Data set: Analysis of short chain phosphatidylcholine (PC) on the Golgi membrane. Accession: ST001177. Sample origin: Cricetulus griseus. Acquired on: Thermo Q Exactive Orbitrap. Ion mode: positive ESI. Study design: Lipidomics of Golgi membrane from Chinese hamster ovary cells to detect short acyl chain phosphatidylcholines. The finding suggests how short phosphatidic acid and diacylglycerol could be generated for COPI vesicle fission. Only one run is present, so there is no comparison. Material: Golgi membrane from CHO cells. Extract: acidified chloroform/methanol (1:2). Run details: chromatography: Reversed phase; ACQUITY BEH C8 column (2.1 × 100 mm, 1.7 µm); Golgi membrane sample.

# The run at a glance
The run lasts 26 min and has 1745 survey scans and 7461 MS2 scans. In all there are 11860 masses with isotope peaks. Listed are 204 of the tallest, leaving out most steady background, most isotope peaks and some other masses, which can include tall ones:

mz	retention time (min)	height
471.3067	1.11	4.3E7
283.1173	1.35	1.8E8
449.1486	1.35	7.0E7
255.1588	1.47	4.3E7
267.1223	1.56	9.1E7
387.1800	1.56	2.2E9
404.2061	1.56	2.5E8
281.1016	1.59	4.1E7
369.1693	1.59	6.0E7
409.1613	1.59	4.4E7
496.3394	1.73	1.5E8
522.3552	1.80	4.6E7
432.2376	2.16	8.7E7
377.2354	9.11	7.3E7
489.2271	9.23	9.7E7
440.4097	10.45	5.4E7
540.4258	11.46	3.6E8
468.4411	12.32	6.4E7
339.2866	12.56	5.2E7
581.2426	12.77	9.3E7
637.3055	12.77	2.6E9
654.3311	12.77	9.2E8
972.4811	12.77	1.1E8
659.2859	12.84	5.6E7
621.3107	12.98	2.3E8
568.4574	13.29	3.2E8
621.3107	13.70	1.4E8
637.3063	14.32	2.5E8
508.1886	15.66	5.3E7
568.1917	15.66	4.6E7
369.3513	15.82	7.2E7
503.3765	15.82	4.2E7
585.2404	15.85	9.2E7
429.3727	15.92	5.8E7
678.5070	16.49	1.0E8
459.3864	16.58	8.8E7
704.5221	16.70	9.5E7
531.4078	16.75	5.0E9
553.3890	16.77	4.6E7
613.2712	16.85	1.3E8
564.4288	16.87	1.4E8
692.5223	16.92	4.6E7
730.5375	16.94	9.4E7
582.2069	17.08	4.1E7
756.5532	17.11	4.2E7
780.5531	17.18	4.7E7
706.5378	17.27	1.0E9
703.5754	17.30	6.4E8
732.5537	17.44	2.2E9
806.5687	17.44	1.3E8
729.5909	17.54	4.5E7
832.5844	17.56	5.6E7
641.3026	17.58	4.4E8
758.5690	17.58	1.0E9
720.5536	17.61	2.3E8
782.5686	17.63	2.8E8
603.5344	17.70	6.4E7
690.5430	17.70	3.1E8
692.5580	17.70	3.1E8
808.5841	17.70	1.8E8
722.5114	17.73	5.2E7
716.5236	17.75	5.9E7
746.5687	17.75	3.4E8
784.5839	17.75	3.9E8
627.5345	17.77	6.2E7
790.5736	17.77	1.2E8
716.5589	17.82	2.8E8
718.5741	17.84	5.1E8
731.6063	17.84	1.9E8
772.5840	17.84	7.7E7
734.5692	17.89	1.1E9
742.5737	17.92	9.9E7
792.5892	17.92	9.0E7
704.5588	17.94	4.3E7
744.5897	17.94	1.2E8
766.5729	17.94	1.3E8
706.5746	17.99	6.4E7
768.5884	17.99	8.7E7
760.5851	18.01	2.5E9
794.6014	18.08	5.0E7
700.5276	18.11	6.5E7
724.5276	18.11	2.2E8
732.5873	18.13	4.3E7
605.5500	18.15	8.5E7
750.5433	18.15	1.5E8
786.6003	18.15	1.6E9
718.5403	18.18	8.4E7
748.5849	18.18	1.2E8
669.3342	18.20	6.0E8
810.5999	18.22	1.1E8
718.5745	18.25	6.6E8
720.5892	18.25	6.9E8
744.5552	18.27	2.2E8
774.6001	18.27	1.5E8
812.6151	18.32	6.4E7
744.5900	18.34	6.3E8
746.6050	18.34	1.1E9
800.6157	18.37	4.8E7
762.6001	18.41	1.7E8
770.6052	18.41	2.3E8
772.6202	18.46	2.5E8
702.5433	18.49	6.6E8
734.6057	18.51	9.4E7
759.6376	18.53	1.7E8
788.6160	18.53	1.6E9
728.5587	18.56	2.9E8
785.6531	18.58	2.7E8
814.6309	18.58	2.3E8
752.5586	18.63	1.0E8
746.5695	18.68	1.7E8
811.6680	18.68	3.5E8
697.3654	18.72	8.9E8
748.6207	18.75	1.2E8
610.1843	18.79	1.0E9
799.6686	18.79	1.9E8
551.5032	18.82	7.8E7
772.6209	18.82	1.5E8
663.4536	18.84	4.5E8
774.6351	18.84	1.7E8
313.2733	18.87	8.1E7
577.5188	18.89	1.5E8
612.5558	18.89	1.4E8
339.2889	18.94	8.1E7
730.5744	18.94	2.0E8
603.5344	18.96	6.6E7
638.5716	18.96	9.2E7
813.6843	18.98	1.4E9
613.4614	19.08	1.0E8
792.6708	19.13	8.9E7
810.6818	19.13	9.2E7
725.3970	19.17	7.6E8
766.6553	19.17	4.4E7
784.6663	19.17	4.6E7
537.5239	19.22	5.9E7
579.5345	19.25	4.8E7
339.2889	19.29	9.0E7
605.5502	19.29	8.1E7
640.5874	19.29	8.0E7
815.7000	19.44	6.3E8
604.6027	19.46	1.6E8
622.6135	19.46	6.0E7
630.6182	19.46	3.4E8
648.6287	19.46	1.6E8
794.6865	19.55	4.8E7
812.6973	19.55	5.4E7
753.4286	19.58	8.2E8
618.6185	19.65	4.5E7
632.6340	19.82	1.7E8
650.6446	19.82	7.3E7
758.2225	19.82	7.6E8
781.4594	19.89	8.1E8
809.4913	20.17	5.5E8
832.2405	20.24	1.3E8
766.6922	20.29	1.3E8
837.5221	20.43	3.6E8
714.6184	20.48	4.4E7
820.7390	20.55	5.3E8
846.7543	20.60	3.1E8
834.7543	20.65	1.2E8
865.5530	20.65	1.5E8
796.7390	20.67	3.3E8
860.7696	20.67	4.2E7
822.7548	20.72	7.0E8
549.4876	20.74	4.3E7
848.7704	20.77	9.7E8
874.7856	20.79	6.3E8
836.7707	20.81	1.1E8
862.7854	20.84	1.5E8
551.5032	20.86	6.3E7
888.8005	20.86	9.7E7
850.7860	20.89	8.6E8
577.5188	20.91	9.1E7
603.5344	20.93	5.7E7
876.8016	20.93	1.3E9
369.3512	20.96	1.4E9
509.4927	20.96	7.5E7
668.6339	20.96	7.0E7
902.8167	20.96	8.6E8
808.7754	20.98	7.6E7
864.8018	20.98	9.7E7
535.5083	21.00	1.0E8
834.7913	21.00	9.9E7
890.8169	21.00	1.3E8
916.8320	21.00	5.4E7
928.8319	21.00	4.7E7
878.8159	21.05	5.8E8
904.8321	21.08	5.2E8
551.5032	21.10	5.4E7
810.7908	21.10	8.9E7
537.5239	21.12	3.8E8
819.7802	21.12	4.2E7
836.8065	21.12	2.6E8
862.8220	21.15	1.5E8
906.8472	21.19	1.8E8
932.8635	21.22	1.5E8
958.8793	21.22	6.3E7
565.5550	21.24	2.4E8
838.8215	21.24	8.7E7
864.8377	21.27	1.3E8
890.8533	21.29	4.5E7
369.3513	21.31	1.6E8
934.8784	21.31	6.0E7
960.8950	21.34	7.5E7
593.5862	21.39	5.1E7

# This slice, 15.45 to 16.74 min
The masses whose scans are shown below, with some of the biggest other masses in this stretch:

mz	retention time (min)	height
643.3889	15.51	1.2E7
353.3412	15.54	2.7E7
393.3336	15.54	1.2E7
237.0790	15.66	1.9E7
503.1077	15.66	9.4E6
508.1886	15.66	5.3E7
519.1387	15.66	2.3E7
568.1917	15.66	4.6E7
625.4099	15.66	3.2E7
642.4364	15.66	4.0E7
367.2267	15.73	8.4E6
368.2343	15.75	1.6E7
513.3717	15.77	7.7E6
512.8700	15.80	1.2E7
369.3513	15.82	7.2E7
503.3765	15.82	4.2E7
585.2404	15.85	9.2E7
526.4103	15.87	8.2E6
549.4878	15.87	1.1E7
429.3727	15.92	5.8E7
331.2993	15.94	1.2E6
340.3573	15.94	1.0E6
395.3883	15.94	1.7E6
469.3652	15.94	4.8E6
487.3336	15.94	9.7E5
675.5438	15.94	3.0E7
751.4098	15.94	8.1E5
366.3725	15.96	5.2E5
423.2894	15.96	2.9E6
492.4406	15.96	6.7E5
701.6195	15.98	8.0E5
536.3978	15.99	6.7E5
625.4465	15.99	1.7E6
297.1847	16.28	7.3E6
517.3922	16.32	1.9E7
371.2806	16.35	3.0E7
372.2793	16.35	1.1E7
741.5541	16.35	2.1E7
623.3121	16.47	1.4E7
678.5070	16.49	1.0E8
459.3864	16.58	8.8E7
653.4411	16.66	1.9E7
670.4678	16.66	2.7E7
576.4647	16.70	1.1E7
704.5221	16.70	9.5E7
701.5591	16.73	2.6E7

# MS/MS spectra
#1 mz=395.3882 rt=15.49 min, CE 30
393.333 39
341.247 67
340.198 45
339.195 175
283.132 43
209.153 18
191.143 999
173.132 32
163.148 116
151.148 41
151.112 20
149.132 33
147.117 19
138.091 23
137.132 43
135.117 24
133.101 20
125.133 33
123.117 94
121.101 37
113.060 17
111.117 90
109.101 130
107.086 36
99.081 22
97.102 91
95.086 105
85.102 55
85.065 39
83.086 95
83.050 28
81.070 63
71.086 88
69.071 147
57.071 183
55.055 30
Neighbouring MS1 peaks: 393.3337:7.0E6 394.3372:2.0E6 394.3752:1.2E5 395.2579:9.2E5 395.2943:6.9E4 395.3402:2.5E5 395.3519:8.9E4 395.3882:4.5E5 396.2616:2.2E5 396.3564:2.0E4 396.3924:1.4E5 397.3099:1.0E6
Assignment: Tentative composition C26H51O2+. The spectrum may be mixed.

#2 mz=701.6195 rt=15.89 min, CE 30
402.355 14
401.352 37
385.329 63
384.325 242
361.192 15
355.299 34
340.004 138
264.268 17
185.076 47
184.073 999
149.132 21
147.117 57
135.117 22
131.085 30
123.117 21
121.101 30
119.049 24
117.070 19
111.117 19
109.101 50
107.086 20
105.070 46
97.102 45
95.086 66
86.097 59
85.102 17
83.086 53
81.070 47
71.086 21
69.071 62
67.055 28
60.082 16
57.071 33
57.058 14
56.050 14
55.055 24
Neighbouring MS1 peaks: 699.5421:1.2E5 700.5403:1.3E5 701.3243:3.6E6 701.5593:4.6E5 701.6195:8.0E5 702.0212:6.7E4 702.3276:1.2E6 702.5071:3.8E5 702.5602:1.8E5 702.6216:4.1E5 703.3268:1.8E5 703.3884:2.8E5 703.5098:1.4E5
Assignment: Fragments with one fitting formula: 147.117 C11H15+, 95.086 C7H11+, 86.097 C5H12N+, 83.086 C6H11+, 69.071 C5H9+. Formula: undetermined. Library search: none. The spectrum may be mixed.

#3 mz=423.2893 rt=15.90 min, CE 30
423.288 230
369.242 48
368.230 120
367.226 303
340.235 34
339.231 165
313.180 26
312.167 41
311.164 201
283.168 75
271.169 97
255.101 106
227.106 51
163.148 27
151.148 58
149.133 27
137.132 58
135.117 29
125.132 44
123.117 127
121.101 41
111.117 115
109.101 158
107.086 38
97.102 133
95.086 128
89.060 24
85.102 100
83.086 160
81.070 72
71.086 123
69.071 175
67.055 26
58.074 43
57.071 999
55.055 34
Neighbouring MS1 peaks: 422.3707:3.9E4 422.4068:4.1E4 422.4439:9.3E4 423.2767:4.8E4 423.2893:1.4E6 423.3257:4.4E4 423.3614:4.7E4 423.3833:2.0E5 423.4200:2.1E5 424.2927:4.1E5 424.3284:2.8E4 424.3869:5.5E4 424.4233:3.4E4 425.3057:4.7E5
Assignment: Tentative composition C28H39O3+. Estimated probability 0.77.
Peak assignments:
  423.288: C28H39O3+ (precursor)
  369.242: C24H33O3+
  311.164: C20H23O3+
  271.169: C18H23O2+
  227.106: C15H15O2+
  151.148: C11H19+
  137.132: C10H17+
  125.132: C9H17+
  121.101: C9H13+
  111.117: C8H15+
  109.101: C8H13+
  97.102: C7H13+
  95.086: C7H11+
  85.102: C6H13+
  83.086: C6H11+
  81.070: C6H9+
  71.086: C5H11+
  69.071: C5H9+
  57.071: C4H9+

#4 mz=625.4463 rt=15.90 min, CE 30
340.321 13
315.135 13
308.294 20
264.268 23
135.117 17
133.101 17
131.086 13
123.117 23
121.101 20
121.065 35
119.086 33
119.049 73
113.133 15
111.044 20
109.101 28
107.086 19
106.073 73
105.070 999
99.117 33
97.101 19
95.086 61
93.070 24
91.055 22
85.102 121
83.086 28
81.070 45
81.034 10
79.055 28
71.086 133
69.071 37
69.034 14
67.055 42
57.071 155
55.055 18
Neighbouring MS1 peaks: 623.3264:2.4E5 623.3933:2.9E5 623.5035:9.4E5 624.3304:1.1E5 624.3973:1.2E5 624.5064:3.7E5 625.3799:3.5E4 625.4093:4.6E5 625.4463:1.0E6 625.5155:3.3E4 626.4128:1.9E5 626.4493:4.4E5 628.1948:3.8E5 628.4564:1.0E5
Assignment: Formula candidates: C39H61O6+, score 0.76. Under C39H61O6+: fragments: 119.049 C8H7O+, 105.070 C8H9+, 95.086 C7H11+, 85.102 C6H13+, 81.070 C6H9+, 71.086 C5H11+, 67.055 C5H7+, 57.071 C4H9+. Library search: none.

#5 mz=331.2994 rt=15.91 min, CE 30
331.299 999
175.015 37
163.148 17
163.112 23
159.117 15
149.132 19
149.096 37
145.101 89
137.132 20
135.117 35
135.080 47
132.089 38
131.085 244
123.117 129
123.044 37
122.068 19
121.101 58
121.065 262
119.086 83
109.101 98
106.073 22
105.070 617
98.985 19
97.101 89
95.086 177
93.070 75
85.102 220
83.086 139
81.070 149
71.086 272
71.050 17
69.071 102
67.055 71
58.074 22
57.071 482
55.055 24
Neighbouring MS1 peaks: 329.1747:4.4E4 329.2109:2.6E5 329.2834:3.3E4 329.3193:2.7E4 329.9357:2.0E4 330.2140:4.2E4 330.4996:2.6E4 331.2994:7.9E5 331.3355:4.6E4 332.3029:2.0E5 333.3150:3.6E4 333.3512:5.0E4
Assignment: C23H39O+; most likely C23H38O as [M+H]+. No structure assigned. Estimated probability 0.80.
Peak assignments:
  331.299: C23H39O+ (precursor)
  149.096: C10H13O+
  145.101: C11H13+
  135.117: C10H15+
  135.080: C9H11O+
  131.085: C10H11+
  121.101: C9H13+
  121.065: C8H9O+
  119.086: C9H11+
  109.101: C8H13+
  105.070: C8H9+
  97.101: C7H13+
  95.086: C7H11+
  93.070: C7H9+
  85.102: C6H13+
  83.086: C6H11+
  81.070: C6H9+
  71.086: C5H11+
  69.071: C5H9+
  67.055: C5H7+
  57.071: C4H9+
Structure candidates for C23H38O [M+H]+, most likely first:
  1-phenylheptadecan-1-one, CCCCCCCCCCCCCCCCC(=O)c1ccccc1 (0.43)
  not listed (0.57)

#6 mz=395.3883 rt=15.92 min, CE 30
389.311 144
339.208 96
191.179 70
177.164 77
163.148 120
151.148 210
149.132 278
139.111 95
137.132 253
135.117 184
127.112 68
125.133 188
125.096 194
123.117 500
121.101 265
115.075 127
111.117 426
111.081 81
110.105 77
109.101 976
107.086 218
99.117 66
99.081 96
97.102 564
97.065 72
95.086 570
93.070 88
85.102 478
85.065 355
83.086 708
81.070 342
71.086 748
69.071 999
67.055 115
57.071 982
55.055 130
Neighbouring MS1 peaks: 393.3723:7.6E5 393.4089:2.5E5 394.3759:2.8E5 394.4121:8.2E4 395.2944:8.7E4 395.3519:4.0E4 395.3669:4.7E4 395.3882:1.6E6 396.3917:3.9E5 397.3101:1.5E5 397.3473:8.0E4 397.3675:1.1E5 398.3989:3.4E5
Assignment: Composition C26H51O2+; not identified further. Estimated probability 0.99.
Peak assignments:
  191.179: C14H23+
  177.164: C13H21+
  163.148: C12H19+
  151.148: C11H19+
  149.132: C11H17+
  139.111: C9H15O+
  137.132: C10H17+
  135.117: C10H15+
  127.112: C8H15O+
  125.133: C9H17+
  125.096: C8H13O+
  121.101: C9H13+
  115.075: C6H11O2+
  111.117: C8H15+
  111.081: C7H11O+
  109.101: C8H13+
  107.086: C8H11+
  99.117: C7H15+
  99.081: C6H11O+
  97.102: C7H13+
  97.065: C6H9O+
  95.086: C7H11+
  93.070: C7H9+
  85.102: C6H13+
  85.065: C5H9O+
  83.086: C6H11+
  81.070: C6H9+
  71.086: C5H11+
  69.071: C5H9+
  67.055: C5H7+
  57.071: C4H9+
  55.055: C4H7+

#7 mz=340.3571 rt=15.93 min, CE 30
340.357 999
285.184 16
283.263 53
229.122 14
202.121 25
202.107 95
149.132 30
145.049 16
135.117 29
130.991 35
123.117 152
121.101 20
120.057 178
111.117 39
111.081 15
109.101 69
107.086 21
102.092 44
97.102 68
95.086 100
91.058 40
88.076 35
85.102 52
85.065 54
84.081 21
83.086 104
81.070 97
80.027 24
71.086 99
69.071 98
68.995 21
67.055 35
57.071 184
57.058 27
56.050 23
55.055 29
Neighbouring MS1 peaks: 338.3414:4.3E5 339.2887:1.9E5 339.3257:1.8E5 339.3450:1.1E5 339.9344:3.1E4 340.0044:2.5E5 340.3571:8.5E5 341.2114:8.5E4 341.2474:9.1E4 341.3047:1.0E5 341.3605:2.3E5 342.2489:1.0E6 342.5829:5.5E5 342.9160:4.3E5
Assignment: C22H46NO+; most likely C22H45NO as [M+H]+. No structure assigned. Estimated probability 0.71.
Peak assignments:
  340.357: C22H46NO+ (precursor)
  149.132: C11H17+
  135.117: C10H15+
  121.101: C9H13+
  111.117: C8H15+
  111.081: C7H11O+
  109.101: C8H13+
  107.086: C8H11+
  102.092: C5H12NO+
  97.102: C7H13+
  95.086: C7H11+
  88.076: C4H10NO+
  85.102: C6H13+
  85.065: C5H9O+
  84.081: C5H10N+
  83.086: C6H11+
  81.070: C6H9+
  71.086: C5H11+
  69.071: C5H9+
  67.055: C5H7+
  57.071: C4H9+
  56.050: C3H6N+
  55.055: C4H7+
Structure candidates for C22H45NO [M+H]+, most likely first:
  Docosanamide, CCCCCCCCCCCCCCCCCCCCCC(N)=O (0.23)
  not listed (0.77)

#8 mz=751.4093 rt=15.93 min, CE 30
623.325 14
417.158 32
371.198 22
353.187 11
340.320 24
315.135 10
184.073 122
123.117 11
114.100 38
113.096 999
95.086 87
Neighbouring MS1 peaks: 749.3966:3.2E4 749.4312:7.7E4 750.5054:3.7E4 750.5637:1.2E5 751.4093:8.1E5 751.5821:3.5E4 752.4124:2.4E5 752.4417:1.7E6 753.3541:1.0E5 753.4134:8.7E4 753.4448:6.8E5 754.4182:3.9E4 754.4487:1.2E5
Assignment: Fragments with one fitting formula: 113.096 C7H13O+, 95.086 C7H11+. Formula: undetermined. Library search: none.

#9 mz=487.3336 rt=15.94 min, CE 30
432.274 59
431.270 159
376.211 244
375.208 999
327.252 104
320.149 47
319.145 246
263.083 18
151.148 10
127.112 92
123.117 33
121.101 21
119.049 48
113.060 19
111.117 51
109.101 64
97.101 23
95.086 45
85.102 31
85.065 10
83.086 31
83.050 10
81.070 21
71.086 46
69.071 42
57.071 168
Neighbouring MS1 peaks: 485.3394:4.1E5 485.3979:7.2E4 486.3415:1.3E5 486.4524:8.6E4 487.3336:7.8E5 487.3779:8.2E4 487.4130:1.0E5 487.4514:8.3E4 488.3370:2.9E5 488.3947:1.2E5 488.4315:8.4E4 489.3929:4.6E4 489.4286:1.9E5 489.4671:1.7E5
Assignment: C30H48O3P+; most likely C30H47O3P as [M+H]+. No structure assigned.

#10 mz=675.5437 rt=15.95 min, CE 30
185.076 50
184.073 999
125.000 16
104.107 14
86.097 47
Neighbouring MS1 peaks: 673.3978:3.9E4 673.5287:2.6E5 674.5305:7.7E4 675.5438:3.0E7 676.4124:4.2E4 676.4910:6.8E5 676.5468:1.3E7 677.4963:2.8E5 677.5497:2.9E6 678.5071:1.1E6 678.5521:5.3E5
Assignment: SM 32:1;O2, C37H75N2O6P, [M+H]+; sphingomyelin by its class-specific fragments.
Peak assignments:
  184.073: C5H15NO4P+
  86.097: C5H12N+

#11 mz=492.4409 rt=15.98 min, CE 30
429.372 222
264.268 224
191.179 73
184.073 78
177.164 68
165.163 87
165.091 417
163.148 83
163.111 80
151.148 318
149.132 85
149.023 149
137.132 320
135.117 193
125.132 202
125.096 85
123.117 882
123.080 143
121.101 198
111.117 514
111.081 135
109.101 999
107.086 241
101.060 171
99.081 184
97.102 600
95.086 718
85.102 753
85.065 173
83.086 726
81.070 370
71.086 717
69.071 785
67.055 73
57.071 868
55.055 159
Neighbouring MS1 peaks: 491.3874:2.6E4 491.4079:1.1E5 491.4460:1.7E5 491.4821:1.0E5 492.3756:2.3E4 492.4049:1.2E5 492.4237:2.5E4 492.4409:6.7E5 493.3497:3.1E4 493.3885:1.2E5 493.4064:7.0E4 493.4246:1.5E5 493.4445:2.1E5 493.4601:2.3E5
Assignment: Tentative composition C31H58NO3+. Estimated probability 0.55.
Peak assignments:
  429.372: C29H49O2+
  264.268: C18H34N+
  191.179: C14H23+
  177.164: C13H21+
  165.163: C12H21+
  165.091: C10H13O2+
  163.148: C12H19+
  163.111: C11H15O+
  151.148: C11H19+
  149.132: C11H17+
  137.132: C10H17+
  135.117: C10H15+
  125.132: C9H17+
  125.096: C8H13O+
  123.080: C8H11O+
  121.101: C9H13+
  111.117: C8H15+
  111.081: C7H11O+
  109.101: C8H13+
  107.086: C8H11+
  101.060: C5H9O2+
  99.081: C6H11O+
  97.102: C7H13+
  95.086: C7H11+
  85.102: C6H13+
  85.065: C5H9O+
  83.086: C6H11+
  81.070: C6H9+
  71.086: C5H11+
  69.071: C5H9+
  67.055: C5H7+
  57.071: C4H9+
  55.055: C4H7+

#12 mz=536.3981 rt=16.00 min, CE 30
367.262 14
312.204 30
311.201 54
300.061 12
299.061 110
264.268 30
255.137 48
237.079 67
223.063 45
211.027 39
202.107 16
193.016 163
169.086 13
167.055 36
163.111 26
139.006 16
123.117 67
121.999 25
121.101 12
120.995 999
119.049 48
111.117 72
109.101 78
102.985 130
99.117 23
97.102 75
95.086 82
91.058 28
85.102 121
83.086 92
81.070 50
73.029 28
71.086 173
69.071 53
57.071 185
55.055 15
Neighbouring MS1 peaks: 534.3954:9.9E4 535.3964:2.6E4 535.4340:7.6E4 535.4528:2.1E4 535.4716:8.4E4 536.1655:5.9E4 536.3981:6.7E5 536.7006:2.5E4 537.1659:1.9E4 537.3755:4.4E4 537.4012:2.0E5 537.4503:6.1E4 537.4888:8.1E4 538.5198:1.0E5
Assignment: Fragments with one fitting formula: 111.117 C8H15+, 109.101 C8H13+, 97.102 C7H13+, 95.086 C7H11+, 85.102 C6H13+, 83.086 C6H11+, 81.070 C6H9+, 71.086 C5H11+, 69.071 C5H9+. Formula candidates: C28H58NO6S+, score 0.35. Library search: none.

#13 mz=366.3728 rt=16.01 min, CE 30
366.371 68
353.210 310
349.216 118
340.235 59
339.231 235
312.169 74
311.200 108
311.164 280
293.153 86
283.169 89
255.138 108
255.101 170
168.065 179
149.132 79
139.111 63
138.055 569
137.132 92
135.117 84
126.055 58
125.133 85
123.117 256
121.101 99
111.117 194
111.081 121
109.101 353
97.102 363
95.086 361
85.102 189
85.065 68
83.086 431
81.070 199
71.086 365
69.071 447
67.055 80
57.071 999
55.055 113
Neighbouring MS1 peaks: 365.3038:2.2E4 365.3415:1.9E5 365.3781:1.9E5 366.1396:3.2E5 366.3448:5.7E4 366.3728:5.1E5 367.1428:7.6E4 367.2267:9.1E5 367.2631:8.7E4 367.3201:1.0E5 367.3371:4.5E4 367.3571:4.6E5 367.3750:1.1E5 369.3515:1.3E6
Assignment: Tentative composition C24H48NO+. Estimated probability 0.82.
Peak assignments:
  366.371: C24H48NO+ (precursor)
  149.132: C11H17+
  139.111: C9H15O+
  137.132: C10H17+
  135.117: C10H15+
  125.133: C9H17+
  121.101: C9H13+
  111.117: C8H15+
  111.081: C7H11O+
  109.101: C8H13+
  97.102: C7H13+
  95.086: C7H11+
  85.102: C6H13+
  85.065: C5H9O+
  83.086: C6H11+
  81.070: C6H9+
  71.086: C5H11+
  69.071: C5H9+
  67.055: C5H7+
  57.071: C4H9+
  55.055: C4H7+

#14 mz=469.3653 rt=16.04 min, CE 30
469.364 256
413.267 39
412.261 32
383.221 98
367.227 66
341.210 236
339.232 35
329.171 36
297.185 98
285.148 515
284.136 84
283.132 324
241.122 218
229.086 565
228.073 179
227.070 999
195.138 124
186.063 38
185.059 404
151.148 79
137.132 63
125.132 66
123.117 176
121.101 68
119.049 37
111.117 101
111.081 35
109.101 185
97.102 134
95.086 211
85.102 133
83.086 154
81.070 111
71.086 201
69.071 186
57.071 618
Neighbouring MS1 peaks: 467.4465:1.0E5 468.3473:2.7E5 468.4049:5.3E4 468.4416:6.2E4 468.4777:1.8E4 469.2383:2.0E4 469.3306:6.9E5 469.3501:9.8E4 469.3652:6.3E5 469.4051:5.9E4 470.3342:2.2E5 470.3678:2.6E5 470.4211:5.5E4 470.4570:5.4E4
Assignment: Fragments with one fitting formula: 151.148 C11H19+, 137.132 C10H17+, 125.132 C9H17+, 121.101 C9H13+, 111.117 C8H15+, 109.101 C8H13+, 97.102 C7H13+, 95.086 C7H11+, 85.102 C6H13+, 83.086 C6H11+, 81.070 C6H9+, 71.086 C5H11+, 69.071 C5H9+. Formula: undetermined. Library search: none. The spectrum may be mixed.

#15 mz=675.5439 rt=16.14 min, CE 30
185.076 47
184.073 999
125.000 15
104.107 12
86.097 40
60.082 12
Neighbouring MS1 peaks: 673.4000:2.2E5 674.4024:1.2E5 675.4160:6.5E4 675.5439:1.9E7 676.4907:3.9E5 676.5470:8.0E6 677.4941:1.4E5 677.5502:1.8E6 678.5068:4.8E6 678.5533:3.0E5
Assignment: Level 3: SM 32:1;O2 | C37H75N2O6P | [M+H]+.
Peak assignments:
  184.073: C5H15NO4P+
  86.097: C5H12N+

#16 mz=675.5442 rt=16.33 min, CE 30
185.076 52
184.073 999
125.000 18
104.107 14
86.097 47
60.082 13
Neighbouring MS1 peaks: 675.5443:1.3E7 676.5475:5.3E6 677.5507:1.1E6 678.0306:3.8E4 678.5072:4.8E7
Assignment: Fragments are those of a sphingomyelin. Mass fits SM 32:1;O2, C37H75N2O6P, as [M+H]+. Only the total of carbons and double bonds is known.
Peak assignments:
  184.073: C5H15NO4P+
  86.097: C5H12N+

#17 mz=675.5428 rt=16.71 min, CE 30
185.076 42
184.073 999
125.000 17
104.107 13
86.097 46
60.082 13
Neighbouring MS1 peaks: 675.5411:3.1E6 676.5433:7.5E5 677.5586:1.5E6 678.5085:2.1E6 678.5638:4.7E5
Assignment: Fragments are those of a sphingomyelin. Mass fits SM 32:1;O2, C37H75N2O6P, as [M+H]+.
Peak assignments:
  184.073: C5H15NO4P+
  86.097: C5H12N+

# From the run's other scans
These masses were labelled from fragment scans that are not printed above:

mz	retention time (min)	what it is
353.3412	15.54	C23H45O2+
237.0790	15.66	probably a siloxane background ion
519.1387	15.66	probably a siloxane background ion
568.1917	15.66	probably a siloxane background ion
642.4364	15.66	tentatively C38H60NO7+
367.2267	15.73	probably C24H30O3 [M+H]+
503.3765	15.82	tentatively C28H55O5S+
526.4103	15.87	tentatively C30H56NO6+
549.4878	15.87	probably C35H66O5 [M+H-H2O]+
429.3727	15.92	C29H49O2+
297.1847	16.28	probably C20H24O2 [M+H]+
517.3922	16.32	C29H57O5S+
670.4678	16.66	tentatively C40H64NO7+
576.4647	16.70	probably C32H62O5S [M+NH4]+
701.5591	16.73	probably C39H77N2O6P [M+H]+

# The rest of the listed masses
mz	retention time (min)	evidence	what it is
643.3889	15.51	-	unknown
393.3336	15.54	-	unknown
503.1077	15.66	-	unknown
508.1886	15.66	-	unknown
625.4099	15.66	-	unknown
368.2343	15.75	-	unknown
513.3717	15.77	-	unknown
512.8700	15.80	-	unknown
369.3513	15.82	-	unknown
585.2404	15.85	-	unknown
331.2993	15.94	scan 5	probably C23H38O [M+H]+
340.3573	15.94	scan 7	probably C22H45NO [M+H]+
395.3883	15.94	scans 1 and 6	tentatively C26H51O2+ (the spectrum may be mixed)
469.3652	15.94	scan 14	unknown
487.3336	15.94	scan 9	probably C30H47O3P [M+H]+
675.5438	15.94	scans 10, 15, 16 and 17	SM 32:1;O2, C37H75N2O6P [M+H]+
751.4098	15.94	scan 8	unknown
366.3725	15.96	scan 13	tentatively C24H48NO+
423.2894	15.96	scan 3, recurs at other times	tentatively C28H39O3+ (perhaps background, or a peak's tail)
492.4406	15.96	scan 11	tentatively C31H58NO3+
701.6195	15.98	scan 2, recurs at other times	unknown (perhaps background, or a peak's tail)
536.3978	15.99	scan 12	unknown
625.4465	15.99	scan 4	unknown
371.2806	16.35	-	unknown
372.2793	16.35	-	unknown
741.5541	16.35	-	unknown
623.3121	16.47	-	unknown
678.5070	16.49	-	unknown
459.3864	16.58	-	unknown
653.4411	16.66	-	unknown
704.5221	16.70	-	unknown